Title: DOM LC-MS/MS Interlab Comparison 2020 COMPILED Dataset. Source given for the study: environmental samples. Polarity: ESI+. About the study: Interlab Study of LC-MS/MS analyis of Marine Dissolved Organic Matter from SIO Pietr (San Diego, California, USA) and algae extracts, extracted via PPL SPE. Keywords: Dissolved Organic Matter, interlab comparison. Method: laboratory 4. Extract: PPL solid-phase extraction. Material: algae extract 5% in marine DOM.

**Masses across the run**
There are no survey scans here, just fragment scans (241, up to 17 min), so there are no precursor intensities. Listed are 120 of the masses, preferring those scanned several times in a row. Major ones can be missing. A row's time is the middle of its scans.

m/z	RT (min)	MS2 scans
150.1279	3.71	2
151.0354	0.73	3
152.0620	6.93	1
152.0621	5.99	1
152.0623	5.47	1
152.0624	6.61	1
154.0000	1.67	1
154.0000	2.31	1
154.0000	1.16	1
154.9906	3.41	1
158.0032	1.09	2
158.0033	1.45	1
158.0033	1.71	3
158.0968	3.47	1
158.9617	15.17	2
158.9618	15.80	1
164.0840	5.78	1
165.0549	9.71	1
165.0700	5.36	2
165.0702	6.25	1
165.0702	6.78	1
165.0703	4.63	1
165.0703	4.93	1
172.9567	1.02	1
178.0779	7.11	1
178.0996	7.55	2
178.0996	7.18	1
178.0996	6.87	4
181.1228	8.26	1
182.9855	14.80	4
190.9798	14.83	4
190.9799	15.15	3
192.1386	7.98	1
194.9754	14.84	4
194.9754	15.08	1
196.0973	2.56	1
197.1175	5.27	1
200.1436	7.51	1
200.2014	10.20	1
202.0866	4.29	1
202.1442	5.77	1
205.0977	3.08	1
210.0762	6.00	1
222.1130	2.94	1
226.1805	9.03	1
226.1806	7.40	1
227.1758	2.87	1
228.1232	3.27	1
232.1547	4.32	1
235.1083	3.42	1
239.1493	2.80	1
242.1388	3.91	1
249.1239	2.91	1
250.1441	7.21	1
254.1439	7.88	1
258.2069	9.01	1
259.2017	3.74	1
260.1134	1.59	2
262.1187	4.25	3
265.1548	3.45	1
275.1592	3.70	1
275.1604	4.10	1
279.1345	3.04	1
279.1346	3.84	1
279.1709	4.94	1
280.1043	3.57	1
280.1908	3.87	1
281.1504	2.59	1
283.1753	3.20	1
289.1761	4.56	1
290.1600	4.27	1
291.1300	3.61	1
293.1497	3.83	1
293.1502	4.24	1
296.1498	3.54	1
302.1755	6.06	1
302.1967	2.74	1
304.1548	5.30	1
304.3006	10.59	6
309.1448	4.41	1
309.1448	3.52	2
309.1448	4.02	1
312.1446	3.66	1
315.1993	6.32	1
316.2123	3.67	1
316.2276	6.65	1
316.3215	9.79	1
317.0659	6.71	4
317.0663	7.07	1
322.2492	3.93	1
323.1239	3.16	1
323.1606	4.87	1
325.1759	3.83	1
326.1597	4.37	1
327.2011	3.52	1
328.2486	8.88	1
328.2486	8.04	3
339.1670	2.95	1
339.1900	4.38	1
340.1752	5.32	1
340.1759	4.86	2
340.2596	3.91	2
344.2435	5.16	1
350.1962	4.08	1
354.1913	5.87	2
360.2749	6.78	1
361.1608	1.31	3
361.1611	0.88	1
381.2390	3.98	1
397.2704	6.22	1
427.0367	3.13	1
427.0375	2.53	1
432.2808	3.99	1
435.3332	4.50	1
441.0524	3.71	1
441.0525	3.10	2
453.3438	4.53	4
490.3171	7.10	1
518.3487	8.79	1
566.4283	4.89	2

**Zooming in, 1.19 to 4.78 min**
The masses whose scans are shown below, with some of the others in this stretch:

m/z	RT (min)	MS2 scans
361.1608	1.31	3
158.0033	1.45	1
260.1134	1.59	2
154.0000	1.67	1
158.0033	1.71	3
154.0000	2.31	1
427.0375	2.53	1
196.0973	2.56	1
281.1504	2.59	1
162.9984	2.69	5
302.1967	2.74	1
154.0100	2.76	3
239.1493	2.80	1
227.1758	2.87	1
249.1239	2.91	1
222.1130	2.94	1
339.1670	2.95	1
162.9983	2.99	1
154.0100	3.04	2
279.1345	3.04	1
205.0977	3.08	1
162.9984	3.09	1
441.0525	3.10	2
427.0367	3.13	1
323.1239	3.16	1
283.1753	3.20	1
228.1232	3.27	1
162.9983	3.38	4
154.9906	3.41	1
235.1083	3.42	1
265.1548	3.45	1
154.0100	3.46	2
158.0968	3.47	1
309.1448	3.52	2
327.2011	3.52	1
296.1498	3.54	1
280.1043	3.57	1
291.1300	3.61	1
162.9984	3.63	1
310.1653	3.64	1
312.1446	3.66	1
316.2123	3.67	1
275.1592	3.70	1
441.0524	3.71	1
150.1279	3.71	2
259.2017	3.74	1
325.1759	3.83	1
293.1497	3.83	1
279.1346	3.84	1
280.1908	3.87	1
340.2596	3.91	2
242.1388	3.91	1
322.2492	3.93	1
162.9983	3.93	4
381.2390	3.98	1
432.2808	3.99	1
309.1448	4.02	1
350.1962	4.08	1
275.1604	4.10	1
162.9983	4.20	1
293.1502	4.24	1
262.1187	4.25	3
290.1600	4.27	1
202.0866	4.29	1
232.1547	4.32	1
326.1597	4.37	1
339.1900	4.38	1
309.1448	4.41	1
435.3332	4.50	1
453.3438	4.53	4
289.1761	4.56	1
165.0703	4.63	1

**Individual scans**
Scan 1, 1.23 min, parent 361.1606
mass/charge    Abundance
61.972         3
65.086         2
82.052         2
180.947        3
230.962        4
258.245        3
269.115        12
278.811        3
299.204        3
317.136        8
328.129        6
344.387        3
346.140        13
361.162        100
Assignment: Composition C15H25N2O8+; not identified further. A better scan would help confirm this.

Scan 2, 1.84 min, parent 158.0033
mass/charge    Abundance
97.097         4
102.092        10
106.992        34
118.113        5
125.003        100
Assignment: Ion formula probably C2H9NO3PS+. Much of the strong signal is not assigned to this ion.

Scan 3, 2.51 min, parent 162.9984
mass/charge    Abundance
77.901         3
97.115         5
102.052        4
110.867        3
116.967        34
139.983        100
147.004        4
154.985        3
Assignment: Likely inorganic or metal-containing ion.

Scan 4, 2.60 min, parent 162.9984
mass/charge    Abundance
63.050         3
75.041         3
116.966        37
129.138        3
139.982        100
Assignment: Likely inorganic or metal-containing ion.

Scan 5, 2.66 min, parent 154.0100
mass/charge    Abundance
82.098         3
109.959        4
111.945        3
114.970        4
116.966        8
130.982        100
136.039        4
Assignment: Likely inorganic or metal-containing ion.

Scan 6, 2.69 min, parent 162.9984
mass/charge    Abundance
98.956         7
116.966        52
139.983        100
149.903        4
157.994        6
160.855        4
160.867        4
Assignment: Likely inorganic or metal-containing ion.

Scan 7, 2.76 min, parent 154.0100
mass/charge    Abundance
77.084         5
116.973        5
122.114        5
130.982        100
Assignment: Likely inorganic or metal-containing ion.

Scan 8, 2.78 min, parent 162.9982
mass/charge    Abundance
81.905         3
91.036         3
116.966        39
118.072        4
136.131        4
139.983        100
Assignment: Likely inorganic or metal-containing ion. A better scan would help confirm this.

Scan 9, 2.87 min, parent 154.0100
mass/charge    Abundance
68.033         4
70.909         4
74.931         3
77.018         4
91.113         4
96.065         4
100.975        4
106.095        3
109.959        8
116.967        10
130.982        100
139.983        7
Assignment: Likely inorganic or metal-containing ion.

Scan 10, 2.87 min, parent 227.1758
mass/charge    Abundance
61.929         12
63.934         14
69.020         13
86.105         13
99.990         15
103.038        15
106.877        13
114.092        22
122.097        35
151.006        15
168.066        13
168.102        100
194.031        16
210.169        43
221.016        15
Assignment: Ion formula probably C12H23N2O2+. A better scan would help confirm this. Much of the strong signal is not assigned to this ion.

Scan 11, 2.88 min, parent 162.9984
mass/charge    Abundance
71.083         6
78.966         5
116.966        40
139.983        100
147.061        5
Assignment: Likely inorganic or metal-containing ion. A better scan would help confirm this.

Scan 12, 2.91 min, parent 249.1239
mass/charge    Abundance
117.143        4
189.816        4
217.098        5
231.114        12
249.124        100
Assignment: Composition C13H17N2O3+; not identified further. A better scan would help confirm this.

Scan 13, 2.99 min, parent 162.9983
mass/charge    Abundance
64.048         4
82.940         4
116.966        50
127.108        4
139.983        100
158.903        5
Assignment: Likely inorganic or metal-containing ion.

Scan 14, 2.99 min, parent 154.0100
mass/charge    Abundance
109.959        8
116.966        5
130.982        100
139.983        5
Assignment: Likely inorganic or metal-containing ion.

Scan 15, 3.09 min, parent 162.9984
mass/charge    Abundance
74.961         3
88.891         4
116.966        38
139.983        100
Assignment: Likely inorganic or metal-containing ion.

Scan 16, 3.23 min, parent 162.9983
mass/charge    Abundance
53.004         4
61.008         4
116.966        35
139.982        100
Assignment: Likely inorganic or metal-containing ion.

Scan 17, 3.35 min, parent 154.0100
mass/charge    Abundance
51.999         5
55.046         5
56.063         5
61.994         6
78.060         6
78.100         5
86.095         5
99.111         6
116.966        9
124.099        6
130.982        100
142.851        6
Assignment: Likely inorganic or metal-containing ion. A better scan would help confirm this.

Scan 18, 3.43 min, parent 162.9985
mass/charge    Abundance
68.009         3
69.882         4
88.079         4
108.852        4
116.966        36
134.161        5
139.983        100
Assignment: Likely inorganic or metal-containing ion.

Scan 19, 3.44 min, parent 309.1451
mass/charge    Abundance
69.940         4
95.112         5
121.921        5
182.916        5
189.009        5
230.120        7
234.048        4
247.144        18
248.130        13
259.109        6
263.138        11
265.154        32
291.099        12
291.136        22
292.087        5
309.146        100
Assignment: Ion formula probably C15H21N2O5+. A better scan would help confirm this.

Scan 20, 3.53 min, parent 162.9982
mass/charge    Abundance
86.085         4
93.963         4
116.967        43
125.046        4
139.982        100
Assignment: Likely inorganic or metal-containing ion.

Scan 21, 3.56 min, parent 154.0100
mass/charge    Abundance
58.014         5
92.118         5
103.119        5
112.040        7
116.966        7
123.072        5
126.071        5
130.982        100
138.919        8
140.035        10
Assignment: Likely inorganic or metal-containing ion. A better scan would help confirm this.

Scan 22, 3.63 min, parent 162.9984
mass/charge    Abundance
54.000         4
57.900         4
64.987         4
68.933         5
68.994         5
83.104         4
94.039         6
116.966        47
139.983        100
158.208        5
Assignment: Likely inorganic or metal-containing ion.

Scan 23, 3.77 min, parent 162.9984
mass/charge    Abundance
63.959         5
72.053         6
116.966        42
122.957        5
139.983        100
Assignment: Likely inorganic or metal-containing ion.

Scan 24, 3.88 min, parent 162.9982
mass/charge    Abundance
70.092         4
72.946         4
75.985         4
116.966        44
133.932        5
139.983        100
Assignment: Likely inorganic or metal-containing ion.

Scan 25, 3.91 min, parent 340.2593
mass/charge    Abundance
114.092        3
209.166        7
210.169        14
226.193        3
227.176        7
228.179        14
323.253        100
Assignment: Composition C18H34N3O3+; not identified further. A better scan would help confirm this. Much of the strong signal is not assigned to this ion.

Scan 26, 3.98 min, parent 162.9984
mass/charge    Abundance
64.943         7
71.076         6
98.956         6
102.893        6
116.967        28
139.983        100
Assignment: Likely inorganic or metal-containing ion.

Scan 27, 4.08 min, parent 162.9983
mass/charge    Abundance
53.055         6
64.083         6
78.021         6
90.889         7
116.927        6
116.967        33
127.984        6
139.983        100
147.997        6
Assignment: Likely inorganic or metal-containing ion.

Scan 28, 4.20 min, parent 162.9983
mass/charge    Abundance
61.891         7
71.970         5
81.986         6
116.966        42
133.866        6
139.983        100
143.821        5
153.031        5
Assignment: Likely inorganic or metal-containing ion. A better scan would help confirm this.

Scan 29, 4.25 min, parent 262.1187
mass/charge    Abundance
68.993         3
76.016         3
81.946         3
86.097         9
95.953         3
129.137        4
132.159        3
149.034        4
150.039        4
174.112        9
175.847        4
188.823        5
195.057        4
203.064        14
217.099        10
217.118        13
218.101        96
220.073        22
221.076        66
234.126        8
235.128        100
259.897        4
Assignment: Ion formula probably C13H16N3O3+. Much of the strong signal is not assigned to this ion.

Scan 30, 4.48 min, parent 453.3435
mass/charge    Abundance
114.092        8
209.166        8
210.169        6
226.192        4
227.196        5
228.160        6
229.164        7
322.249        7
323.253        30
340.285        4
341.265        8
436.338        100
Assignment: Ion formula probably C24H45N4O4+.

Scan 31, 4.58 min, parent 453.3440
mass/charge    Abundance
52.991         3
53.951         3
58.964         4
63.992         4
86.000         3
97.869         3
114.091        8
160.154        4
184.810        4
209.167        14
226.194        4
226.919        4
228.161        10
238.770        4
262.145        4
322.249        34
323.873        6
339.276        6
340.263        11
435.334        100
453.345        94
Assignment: Likely formula C24H44N4O4 ([M+H]+, ion C24H45N4O4+).
Possible structures for C24H44N4O4 [M+H]+ (probability):
  O=C1CCCCCNC(=O)CCCCCNC(=O)CCCCCNC(=O)CCCCCN1 0.50
  not listed 0.50
Peak formulas, by exact mass:
  114.091: C6H12NO+
  228.161: C15H20N2+•
  322.249: C18H32N3O2+
  339.276: C18H35N4O2+
  340.263: C23H34NO+
  435.334: C24H43N4O3+
  453.345: C24H45N4O4+ precursor

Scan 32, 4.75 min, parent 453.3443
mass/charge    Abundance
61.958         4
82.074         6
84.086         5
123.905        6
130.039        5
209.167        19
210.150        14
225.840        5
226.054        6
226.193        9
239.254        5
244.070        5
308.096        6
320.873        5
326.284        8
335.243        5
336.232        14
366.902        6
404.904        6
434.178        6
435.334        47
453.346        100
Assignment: Ion formula probably C24H45N4O4+. A better scan would help confirm this.

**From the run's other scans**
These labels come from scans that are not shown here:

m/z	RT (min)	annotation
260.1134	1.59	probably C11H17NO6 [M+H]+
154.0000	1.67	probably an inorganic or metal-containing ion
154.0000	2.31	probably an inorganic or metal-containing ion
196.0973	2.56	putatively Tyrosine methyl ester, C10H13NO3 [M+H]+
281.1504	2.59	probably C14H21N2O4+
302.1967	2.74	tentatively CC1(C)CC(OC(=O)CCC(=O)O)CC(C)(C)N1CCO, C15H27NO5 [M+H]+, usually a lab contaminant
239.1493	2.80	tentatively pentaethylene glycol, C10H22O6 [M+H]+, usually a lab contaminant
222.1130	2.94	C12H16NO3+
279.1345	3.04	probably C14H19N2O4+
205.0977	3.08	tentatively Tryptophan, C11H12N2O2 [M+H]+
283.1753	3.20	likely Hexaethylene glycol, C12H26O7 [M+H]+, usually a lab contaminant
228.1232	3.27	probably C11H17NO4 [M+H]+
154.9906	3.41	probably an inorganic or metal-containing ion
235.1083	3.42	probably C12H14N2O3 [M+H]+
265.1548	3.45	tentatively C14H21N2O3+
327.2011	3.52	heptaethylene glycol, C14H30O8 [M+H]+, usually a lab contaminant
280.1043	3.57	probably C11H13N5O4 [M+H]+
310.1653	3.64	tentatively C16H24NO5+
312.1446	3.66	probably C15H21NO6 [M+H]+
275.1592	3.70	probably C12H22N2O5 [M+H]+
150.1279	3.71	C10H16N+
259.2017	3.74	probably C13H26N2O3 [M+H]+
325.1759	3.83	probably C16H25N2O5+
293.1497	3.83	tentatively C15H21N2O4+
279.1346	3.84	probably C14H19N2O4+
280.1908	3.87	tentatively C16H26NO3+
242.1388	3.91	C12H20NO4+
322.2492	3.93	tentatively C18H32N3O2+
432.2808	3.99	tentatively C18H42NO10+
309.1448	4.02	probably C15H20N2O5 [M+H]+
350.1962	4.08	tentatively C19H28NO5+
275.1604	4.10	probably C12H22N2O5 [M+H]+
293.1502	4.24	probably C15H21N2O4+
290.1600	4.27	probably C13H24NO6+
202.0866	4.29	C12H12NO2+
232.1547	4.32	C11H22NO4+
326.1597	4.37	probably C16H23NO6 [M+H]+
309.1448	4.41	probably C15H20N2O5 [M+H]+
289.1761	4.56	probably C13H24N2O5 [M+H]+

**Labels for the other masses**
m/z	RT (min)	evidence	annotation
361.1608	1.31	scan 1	probably C15H25N2O8+
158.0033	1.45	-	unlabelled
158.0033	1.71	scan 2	tentatively C2H9NO3PS+ (the spectrum may be mixed)
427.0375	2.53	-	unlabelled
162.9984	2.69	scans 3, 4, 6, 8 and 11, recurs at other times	probably an inorganic or metal-containing ion (perhaps background, or a peak's tail)
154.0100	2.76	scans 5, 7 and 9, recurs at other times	probably an inorganic or metal-containing ion (perhaps background, or a peak's tail)
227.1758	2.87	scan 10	tentatively C12H23N2O2+ (the spectrum may be mixed)
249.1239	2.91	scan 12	probably C13H17N2O3+
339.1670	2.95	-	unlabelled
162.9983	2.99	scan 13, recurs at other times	probably an inorganic or metal-containing ion (perhaps background, or a peak's tail)
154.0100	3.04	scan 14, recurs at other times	probably an inorganic or metal-containing ion (perhaps background, or a peak's tail)
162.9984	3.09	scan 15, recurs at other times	probably an inorganic or metal-containing ion (perhaps background, or a peak's tail)
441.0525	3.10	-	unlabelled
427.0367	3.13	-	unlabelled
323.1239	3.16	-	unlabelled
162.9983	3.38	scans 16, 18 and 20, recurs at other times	probably an inorganic or metal-containing ion (perhaps background, or a peak's tail)
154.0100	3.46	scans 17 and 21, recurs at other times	probably an inorganic or metal-containing ion (perhaps background, or a peak's tail)
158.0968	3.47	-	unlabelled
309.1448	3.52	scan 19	tentatively C15H21N2O5+
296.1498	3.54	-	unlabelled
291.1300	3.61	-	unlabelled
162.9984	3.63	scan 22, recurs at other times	probably an inorganic or metal-containing ion (perhaps background, or a peak's tail)
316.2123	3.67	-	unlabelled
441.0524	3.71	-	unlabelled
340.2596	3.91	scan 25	probably C18H34N3O3+ (the spectrum may be mixed)
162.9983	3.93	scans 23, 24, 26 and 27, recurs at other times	probably an inorganic or metal-containing ion (perhaps background, or a peak's tail)
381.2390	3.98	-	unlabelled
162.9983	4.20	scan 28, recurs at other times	probably an inorganic or metal-containing ion (perhaps background, or a peak's tail)
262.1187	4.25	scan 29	tentatively C13H16N3O3+ (the spectrum may be mixed)
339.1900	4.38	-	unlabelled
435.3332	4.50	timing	probably [M+H-H2O]+ of the molecule that gives 453.3438 (C24H44N4O4)
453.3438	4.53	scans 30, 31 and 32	probably C24H44N4O4 [M+H]+
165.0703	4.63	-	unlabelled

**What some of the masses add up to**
- At 4.53 min, 2 masses probably come from one molecule, C24H44N4O4: 453.3438 [M+H]+ and 435.3332 [M+H-H2O]+.